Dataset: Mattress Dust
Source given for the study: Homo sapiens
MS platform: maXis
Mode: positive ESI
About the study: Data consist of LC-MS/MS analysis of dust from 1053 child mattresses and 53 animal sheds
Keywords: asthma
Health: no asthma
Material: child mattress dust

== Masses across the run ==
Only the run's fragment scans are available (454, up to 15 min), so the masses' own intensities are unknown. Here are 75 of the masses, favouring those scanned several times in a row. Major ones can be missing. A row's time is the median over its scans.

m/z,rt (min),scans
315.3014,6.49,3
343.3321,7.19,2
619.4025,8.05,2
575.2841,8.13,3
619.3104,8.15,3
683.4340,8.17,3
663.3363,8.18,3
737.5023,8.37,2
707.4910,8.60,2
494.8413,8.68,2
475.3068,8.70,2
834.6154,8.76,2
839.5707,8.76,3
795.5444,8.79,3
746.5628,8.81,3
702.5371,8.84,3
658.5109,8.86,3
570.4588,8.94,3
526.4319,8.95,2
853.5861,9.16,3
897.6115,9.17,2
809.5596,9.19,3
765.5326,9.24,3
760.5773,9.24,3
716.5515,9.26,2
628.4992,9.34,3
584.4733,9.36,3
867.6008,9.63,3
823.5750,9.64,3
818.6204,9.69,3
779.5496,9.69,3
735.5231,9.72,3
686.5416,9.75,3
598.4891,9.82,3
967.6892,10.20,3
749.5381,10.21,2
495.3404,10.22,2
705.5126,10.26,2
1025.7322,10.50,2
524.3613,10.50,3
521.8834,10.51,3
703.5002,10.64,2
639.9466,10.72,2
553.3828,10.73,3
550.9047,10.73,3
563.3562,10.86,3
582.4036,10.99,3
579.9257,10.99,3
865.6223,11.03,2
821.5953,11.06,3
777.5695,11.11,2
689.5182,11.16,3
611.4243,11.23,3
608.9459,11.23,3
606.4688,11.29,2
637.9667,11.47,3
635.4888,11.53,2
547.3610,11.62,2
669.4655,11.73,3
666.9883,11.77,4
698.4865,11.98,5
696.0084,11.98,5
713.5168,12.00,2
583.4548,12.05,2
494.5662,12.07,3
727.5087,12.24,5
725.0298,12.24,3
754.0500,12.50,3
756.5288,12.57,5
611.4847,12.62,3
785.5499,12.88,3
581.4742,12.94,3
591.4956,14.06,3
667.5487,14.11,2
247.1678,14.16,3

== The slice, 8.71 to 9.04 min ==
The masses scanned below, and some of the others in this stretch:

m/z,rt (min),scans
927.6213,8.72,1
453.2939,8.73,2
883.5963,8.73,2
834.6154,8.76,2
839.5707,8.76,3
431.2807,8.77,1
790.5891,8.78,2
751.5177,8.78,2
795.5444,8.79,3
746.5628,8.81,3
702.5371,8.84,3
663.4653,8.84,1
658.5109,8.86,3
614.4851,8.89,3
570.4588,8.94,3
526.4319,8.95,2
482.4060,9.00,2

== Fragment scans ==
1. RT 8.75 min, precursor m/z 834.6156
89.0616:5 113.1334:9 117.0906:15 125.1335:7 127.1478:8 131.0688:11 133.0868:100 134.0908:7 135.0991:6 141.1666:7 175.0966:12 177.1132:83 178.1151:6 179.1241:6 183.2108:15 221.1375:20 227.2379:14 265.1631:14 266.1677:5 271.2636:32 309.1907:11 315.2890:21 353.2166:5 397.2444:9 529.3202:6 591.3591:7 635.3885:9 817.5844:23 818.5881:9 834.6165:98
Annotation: Ion formula probably C41H88NO15+. Estimated probability 0.56.
Candidates for C41H84O15 [M+NH4]+, with the chance of each: CCCCCCCCCCCCCOCCOCCOCCOCCOCCOCCOCCOCCOCCOCCOCCOCCOCCOCCO, p=33% | CC(C)CCCCCCCCCCOCCOCCOCCOCCOCCOCCOCCOCCOCCOCCOCCOCCOCCOCCO, p=8% | something else, p=59%
Peak assignments: 113.1334 C8H17+ | 117.0906 C6H13O2+ | 125.1335 C9H17+ | 127.1478 C9H19+ | 131.0688 C6H11O3+ | 133.0868 C6H13O3+ | 175.0966 C8H15O4+ | 177.1132 C8H17O4+ | 183.2108 C13H27+ | 221.1375 C10H21O5+ | 227.2379 C15H31O+ | 265.1631 C12H25O6+ | 271.2636 C17H35O2+ | 309.1907 C14H29O7+ | 315.2890 C19H39O3+ | 353.2166 C16H33O8+ | 397.2444 C18H37O9+ | 591.3591 C26H55O14+ | 635.3885 C28H59O15+ | 817.5844 C41H85O15+ | 834.6165 precursor

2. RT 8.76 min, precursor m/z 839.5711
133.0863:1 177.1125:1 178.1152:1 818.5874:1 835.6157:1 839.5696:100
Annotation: Ion formula probably C41H84NaO15+. This scan alone may not settle the call.

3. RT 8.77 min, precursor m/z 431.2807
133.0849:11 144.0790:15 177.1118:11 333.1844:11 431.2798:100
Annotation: C26H39O5+; most likely C26H38O5 as [M+H]+. No structure assigned. This scan alone may not settle the call. Estimated probability 0.86.
Candidates for C26H38O5 [M+H]+, with the chance of each: Lupulone C, CC(C)=CCC1(CC=C(C)C)C(=O)C(C(=O)CC(C)C)=C2OC(C(C)(C)O)CC2=C1O, p=25% | CCC(C)C(=O)C1=C(O)C(CC=C(C)C)=C2OC(C(C)(C)O)CC2(CC=C(C)C)C1=O (in silico), p=6% | CCC(C)C(=O)C1=C2OC(C(C)(C)O)CC2=C(O)C(CC=C(C)C)(CC=C(C)C)C1=O, p=4% | something else, p=65%
Peak assignments: 333.1844 C23H25O2+ | 431.2798 precursor

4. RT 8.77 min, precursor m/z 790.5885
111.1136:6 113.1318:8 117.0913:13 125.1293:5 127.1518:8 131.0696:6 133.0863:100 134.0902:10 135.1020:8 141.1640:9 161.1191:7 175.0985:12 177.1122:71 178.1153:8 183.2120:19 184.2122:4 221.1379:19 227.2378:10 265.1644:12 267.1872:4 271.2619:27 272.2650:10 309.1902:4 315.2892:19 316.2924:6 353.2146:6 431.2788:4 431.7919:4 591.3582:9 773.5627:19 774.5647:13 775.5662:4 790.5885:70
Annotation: Ion formula probably C39H84NO14+. Estimated probability 0.67.
Candidates for C39H80O14 [M+NH4]+, with the chance of each: CCCCCCCCCCCCCOCCOCCOCCOCCOCCOCCOCCOCCOCCOCCOCCOCCOCCO, p=22% | CC(C)CCCCCCCCCCOCCOCCOCCOCCOCCOCCOCCOCCOCCOCCOCCOCCOCCO, p=4% | something else, p=74%
Peak assignments: 113.1318 C8H17+ | 117.0913 C6H13O2+ | 131.0696 C6H11O3+ | 133.0863 C6H13O3+ | 135.1020 C6H15O3+ | 141.1640 C10H21+ | 177.1122 C8H17O4+ | 183.2120 C13H27+ | 221.1379 C10H21O5+ | 227.2378 C15H31O+ | 265.1644 C12H25O6+ | 271.2619 C17H35O2+ | 315.2892 C19H39O3+ | 431.2788 C26H39O5+ | 591.3582 C26H55O14+ | 773.5627 C39H81O14+ | 774.5647 C38H80NO14+ | 790.5885 precursor

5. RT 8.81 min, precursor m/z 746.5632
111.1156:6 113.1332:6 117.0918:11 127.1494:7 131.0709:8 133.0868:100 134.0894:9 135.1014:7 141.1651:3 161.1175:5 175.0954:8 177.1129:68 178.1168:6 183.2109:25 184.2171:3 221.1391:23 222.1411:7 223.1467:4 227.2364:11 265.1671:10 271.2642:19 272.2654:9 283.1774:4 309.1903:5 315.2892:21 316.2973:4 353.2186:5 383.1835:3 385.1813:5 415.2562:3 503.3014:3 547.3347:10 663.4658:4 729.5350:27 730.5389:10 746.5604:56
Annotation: Losses from the precursor: NH3 to 729.5350. Small ions: 127.1494 C9H19+, 113.1332 C8H17+, 111.1156 C8H15+. Candidate ion formulas, none certain: C41H81NO8P+ 0.22. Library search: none.

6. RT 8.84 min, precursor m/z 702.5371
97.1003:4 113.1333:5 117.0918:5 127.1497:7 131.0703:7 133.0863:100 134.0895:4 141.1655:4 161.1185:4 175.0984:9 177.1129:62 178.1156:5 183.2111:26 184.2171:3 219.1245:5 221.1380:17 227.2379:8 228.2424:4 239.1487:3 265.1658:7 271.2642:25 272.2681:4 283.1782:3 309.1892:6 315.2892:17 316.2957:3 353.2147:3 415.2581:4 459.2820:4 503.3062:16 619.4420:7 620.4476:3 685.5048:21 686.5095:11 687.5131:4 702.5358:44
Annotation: C35H76NO12+; most likely C35H72O12 as [M+NH4]+. No structure assigned. Estimated probability 0.80. Likely class: Organooxygen compounds.
Candidates for C35H72O12 [M+NH4]+, with the chance of each: CCCCCCCCCCCCCOCCOCCOCCOCCOCCOCCOCCOCCOCCOCCOCCO, p=32% | CC(C)CCCCCCCCCCOCCOCCOCCOCCOCCOCCOCCOCCOCCOCCOCCO, p=4% | something else, p=64%
Peak assignments: 113.1333 C8H17+ | 117.0918 C6H13O2+ | 127.1497 C9H19+ | 131.0703 C6H11O3+ | 133.0863 C6H13O3+ | 141.1655 C10H21+ | 161.1185 C8H17O3+ | 177.1129 C8H17O4+ | 183.2111 C13H27+ | 219.1245 C10H19O5+ | 221.1380 C10H21O5+ | 227.2379 C15H31O+ | 265.1658 C12H25O6+ | 271.2642 C17H35O2+ | 309.1892 C14H29O7+ | 315.2892 C19H39O3+ | 415.2581 C18H39O10+ | 503.3062 C22H47O12+ | 685.5048 C35H73O12+ | 686.5095 C34H72NO12+ | 702.5358 precursor

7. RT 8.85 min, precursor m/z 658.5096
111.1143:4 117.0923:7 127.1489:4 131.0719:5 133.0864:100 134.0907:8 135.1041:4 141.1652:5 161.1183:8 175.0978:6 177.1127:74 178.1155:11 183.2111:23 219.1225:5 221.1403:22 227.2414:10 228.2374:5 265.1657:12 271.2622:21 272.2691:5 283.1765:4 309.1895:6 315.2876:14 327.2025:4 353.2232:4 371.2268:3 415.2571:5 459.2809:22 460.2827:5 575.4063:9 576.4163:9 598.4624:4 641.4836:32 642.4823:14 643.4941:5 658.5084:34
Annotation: Composition C33H72NO11+; not identified further. Estimated probability 0.99. Likely class: Organooxygen compounds.
Peak assignments: 117.0923 C6H13O2+ | 127.1489 C9H19+ | 131.0719 C6H11O3+ | 133.0864 C6H13O3+ | 141.1652 C10H21+ | 161.1183 C8H17O3+ | 175.0978 C8H15O4+ | 177.1127 C8H17O4+ | 183.2111 C13H27+ | 219.1225 C10H19O5+ | 265.1657 C12H25O6+ | 271.2622 C17H35O2+ | 283.1765 C12H27O7+ | 309.1895 C14H29O7+ | 315.2876 C19H39O3+ | 327.2025 C14H31O8+ | 415.2571 C18H39O10+ | 459.2809 C20H43O11+ | 641.4836 C33H69O11+ | 642.4823 C32H68NO11+ | 658.5084 precursor

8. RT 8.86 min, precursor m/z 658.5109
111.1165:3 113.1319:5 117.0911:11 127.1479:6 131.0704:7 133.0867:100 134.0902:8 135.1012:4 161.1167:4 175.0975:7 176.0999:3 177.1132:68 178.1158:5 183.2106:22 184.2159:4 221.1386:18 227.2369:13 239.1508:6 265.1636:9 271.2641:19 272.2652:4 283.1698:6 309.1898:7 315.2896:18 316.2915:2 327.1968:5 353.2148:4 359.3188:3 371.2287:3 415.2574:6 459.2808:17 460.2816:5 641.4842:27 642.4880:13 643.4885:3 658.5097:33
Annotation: [M+NH4]+ of C33H68O11; a weak lead is C13-Alcohol-10-ethoxylate, CCCCCCCCCCCCCOCCOCCOCCOCCOCCOCCOCCOCCOCCOCCO or something close to it. Estimated probability 0.52.
Candidates for C33H68O11 [M+NH4]+, with the chance of each: C13-Alcohol-10-ethoxylate, CCCCCCCCCCCCCOCCOCCOCCOCCOCCOCCOCCOCCOCCOCCO, p=41% | CC(C)CCCCCCCCCCOCCOCCOCCOCCOCCOCCOCCOCCOCCOCCO, p=4% | something else, p=55%
Peak assignments: 113.1319 C8H17+ | 117.0911 C6H13O2+ | 127.1479 C9H19+ | 131.0704 C6H11O3+ | 133.0867 C6H13O3+ | 175.0975 C8H15O4+ | 177.1132 C8H17O4+ | 183.2106 C13H27+ | 221.1386 C10H21O5+ | 227.2369 C15H31O+ | 239.1508 C10H23O6+ | 265.1636 C12H25O6+ | 271.2641 C17H35O2+ | 283.1698 C19H23O2+ | 309.1898 C14H29O7+ | 315.2896 C19H39O3+ | 327.1968 C21H27O3+ | 415.2574 C18H39O10+ | 459.2808 C20H43O11+ | 641.4842 C33H69O11+ | 658.5097 precursor

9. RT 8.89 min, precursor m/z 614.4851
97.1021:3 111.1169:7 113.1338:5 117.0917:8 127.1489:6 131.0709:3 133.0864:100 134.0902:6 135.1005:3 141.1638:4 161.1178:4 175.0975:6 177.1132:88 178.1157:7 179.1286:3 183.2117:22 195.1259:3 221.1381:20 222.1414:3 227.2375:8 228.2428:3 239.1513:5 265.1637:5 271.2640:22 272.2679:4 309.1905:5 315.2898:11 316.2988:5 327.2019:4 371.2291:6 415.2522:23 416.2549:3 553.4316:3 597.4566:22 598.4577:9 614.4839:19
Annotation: [M+NH4]+ of C31H64O10; a weak lead is CCCCCCCCCCCCCOCCOCCOCCOCCOCCOCCOCCOCCOCCO or something close to it. Estimated probability 0.51. Likely class: Organooxygen compounds.
Candidates for C31H64O10 [M+NH4]+, with the chance of each: CCCCCCCCCCCCCOCCOCCOCCOCCOCCOCCOCCOCCOCCO, p=37% | CC(C)CCCCCCCCCCOCCOCCOCCOCCOCCOCCOCCOCCOCCO, p=6% | CCCCCCCCCCC(C)COCCOCCOCCOCCOCCOCCOCCOCCOCCO, p=4% | something else, p=53%
Peak assignments: 111.1169 C8H15+ | 113.1338 C8H17+ | 117.0917 C6H13O2+ | 127.1489 C9H19+ | 133.0864 C6H13O3+ | 161.1178 C8H17O3+ | 175.0975 C8H15O4+ | 177.1132 C8H17O4+ | 183.2117 C13H27+ | 221.1381 C10H21O5+ | 227.2375 C15H31O+ | 265.1637 C12H25O6+ | 271.2640 C17H35O2+ | 309.1905 C14H29O7+ | 315.2898 C19H39O3+ | 316.2988 C22H38N+ | 327.2019 C14H31O8+ | 371.2291 C16H35O9+ | 415.2522 C18H39O10+ | 597.4566 C31H65O10+ | 614.4839 precursor

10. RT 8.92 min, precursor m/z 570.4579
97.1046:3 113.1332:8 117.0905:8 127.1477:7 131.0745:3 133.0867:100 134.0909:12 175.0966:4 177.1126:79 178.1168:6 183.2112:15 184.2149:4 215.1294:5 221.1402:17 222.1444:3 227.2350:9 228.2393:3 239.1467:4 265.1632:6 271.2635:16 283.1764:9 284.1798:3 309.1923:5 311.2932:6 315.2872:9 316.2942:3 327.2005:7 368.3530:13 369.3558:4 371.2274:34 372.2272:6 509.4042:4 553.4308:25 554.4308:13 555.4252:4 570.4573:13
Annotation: C29H64NO9+; most likely C29H60O9 as [M+NH4]+. No structure assigned. Estimated probability 0.99. Likely class: Organooxygen compounds.
Candidates for C29H60O9 [M+NH4]+, with the chance of each: CCCCCCCCCCCCCOCCOCCOCCOCCOCCOCCOCCOCCO, p=28% | CC(C)CCCCCCCCCCOCCOCCOCCOCCOCCOCCOCCOCCO, p=10% | something else, p=62%
Peak assignments: 113.1332 C8H17+ | 117.0905 C6H13O2+ | 127.1477 C9H19+ | 133.0867 C6H13O3+ | 177.1126 C8H17O4+ | 183.2112 C13H27+ | 215.1294 C11H19O4+ | 221.1402 C10H21O5+ | 227.2350 C15H31O+ | 239.1467 C10H23O6+ | 265.1632 C12H25O6+ | 271.2635 C17H35O2+ | 283.1764 C12H27O7+ | 309.1923 C14H29O7+ | 311.2932 C20H39O2+ | 327.2005 C14H31O8+ | 371.2274 C16H35O9+ | 553.4308 C29H61O9+ | 554.4308 C28H60NO9+ | 570.4573 precursor

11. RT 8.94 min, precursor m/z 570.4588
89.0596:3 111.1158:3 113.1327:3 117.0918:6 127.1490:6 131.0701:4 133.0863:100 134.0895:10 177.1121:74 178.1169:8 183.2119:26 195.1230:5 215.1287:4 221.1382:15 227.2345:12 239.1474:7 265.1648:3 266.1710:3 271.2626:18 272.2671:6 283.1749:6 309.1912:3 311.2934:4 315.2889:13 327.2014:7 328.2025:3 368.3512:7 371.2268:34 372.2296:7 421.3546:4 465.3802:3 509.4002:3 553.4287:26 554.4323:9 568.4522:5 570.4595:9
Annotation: C29H64NO9+; most likely C29H60O9 as [M+NH4]+. No structure assigned. Estimated probability 0.99. Likely class: Organooxygen compounds.
Candidates for C29H60O9 [M+NH4]+, with the chance of each: CCCCCCCCCCCCCOCCOCCOCCOCCOCCOCCOCCOCCO, p=28% | CC(C)CCCCCCCCCCOCCOCCOCCOCCOCCOCCOCCOCCO, p=10% | something else, p=62%
Peak assignments: 117.0918 C6H13O2+ | 127.1490 C9H19+ | 133.0863 C6H13O3+ | 177.1121 C8H17O4+ | 183.2119 C13H27+ | 195.1230 C8H19O5+ | 215.1287 C11H19O4+ | 221.1382 C10H21O5+ | 227.2345 C15H31O+ | 239.1474 C10H23O6+ | 271.2626 C17H35O2+ | 283.1749 C12H27O7+ | 327.2014 C14H31O8+ | 371.2268 C16H35O9+ | 421.3546 C23H49O6+ | 553.4287 C29H61O9+

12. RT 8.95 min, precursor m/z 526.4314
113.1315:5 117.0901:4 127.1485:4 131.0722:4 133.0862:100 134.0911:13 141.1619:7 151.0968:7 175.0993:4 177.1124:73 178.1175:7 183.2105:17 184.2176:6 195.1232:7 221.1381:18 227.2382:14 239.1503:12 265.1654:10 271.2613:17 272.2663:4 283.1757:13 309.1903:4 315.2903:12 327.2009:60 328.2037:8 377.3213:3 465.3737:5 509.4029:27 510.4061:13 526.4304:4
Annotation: C27H60NO8+; most likely C27H56O8 as [M+NH4]+. No structure assigned. Estimated probability 1.00. Likely class: Organooxygen compounds.
Candidates for C27H56O8 [M+NH4]+, with the chance of each: CCCCCCCCCCCCCOCCOCCOCCOCCOCCOCCOCCO, p=23% | CC(C)CCCCCCCCCCOCCOCCOCCOCCOCCOCCOCCO, p=15% | something else, p=62%
Peak assignments: 113.1315 C8H17+ | 117.0901 C6H13O2+ | 141.1619 C10H21+ | 151.0968 C6H15O4+ | 183.2105 C13H27+ | 195.1232 C8H19O5+ | 227.2382 C15H31O+ | 239.1503 C10H23O6+ | 265.1654 C12H25O6+ | 271.2613 C17H35O2+ | 283.1757 C12H27O7+ | 327.2009 C14H31O8+ | 465.3737 C25H53O7+ | 509.4029 C27H57O8+ | 526.4304 precursor

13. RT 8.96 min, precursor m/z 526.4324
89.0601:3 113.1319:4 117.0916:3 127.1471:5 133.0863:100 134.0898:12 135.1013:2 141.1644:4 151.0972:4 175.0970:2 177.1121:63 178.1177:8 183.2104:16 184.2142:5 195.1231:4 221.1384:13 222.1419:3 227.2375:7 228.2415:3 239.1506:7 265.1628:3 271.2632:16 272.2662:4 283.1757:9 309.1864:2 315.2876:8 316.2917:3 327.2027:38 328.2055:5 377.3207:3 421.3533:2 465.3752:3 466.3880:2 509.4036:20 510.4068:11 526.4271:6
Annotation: C27H60NO8+; most likely C27H56O8 as [M+NH4]+. No structure assigned. Estimated probability 1.00. Likely class: Organooxygen compounds.
Candidates for C27H56O8 [M+NH4]+, with the chance of each: CCCCCCCCCCCCCOCCOCCOCCOCCOCCOCCOCCO, p=23% | CC(C)CCCCCCCCCCOCCOCCOCCOCCOCCOCCOCCO, p=15% | something else, p=62%
Peak assignments: 127.1471 C9H19+ | 141.1644 C10H21+ | 151.0972 C6H15O4+ | 183.2104 C13H27+ | 227.2375 C15H31O+ | 239.1506 C10H23O6+ | 271.2632 C17H35O2+ | 283.1757 C12H27O7+ | 327.2027 C14H31O8+ | 509.4036 C27H57O8+ | 526.4271 precursor

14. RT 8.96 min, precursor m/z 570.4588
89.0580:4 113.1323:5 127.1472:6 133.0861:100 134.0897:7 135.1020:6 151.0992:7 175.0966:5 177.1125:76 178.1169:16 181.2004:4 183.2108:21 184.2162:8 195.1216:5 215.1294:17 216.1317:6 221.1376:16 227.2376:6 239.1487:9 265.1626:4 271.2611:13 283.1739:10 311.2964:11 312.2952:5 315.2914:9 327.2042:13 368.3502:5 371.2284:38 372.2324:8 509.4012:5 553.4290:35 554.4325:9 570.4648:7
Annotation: C29H64NO9+; most likely C29H60O9 as [M+NH4]+. No structure assigned. Estimated probability 0.90. Likely class: Organooxygen compounds.
Candidates for C29H60O9 [M+NH4]+, with the chance of each: CCCCCCCCCCCCCOCCOCCOCCOCCOCCOCCOCCOCCO, p=33% | CC(C)CCCCCCCCCCOCCOCCOCCOCCOCCOCCOCCOCCO, p=7% | something else, p=60%
Peak assignments: 89.0580 C4H9O2+ | 113.1323 C8H17+ | 127.1472 C9H19+ | 133.0861 C6H13O3+ | 135.1020 C6H15O3+ | 175.0966 C8H15O4+ | 177.1125 C8H17O4+ | 183.2108 C13H27+ | 195.1216 C8H19O5+ | 215.1294 C11H19O4+ | 221.1376 C10H21O5+ | 227.2376 C15H31O+ | 239.1487 C10H23O6+ | 271.2611 C17H35O2+ | 283.1739 C12H27O7+ | 311.2964 C20H39O2+ | 327.2042 C14H31O8+ | 371.2284 C16H35O9+ | 509.4012 C27H57O8+ | 553.4290 C29H61O9+

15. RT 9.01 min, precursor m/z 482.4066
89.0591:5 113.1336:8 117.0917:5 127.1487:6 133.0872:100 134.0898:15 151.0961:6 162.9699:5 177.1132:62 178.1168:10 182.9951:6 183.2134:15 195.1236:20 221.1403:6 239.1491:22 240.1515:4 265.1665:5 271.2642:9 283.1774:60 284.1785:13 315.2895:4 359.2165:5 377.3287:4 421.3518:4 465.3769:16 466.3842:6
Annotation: C25H56NO7+; most likely C25H52O7 as [M+NH4]+. No structure assigned. Estimated probability 0.87.
Candidates for C25H52O7 [M+NH4]+, with the chance of each: CCCCCCCCCCCCCOCCOCCOCCOCCOCCOCCO, p=24% | CCCCCCCCCCCC(C)OCCOCCOCCOCCOCCOCCO (in silico), p=8% | something else, p=68%
Peak assignments: 113.1336 C8H17+ | 117.0917 C6H13O2+ | 127.1487 C9H19+ | 151.0961 C6H15O4+ | 195.1236 C8H19O5+ | 239.1491 C10H23O6+ | 283.1774 C12H27O7+ | 465.3769 C25H53O7+

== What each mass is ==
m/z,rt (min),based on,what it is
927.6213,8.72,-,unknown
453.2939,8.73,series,"probably a PEG-type polymer or detergent, in a series 44.026 Da apart in neutral mass"
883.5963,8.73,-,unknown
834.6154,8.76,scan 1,tentatively C41H88NO15+
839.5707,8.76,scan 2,tentatively C41H84NaO15+
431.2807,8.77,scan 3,"probably C26H38O5 [M+H]+, in a PEG-type series, so probably a contaminant"
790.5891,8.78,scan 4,tentatively C39H84NO14+
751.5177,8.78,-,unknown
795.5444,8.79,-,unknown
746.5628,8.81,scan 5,unknown
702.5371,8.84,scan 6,probably C35H72O12 [M+NH4]+
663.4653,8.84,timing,"probably [M+Na]+ of the molecule that gives 658.5109 (tentatively C13-Alcohol-10-ethoxylate or an isomer), usually a lab contaminant"
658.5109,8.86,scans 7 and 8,"tentatively C13-Alcohol-10-ethoxylate or an isomer, C33H68O11 [M+NH4]+, usually a lab contaminant"
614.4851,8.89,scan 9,"tentatively CCCCCCCCCCCCCOCCOCCOCCOCCOCCOCCOCCOCCOCCO or an isomer, C31H64O10 [M+NH4]+, usually a lab contaminant"
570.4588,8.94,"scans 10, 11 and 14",probably C29H60O9 [M+NH4]+
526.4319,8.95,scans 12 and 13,probably C27H56O8 [M+NH4]+
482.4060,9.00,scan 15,probably C25H52O7 [M+NH4]+

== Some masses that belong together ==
- At 8.86 min, 2 masses probably come from one molecule, tentatively C13-Alcohol-10-ethoxylate or an isomer (C33H68O11), usually a lab contaminant: 658.5109 [M+NH4]+ and 663.4653 [M+Na]+.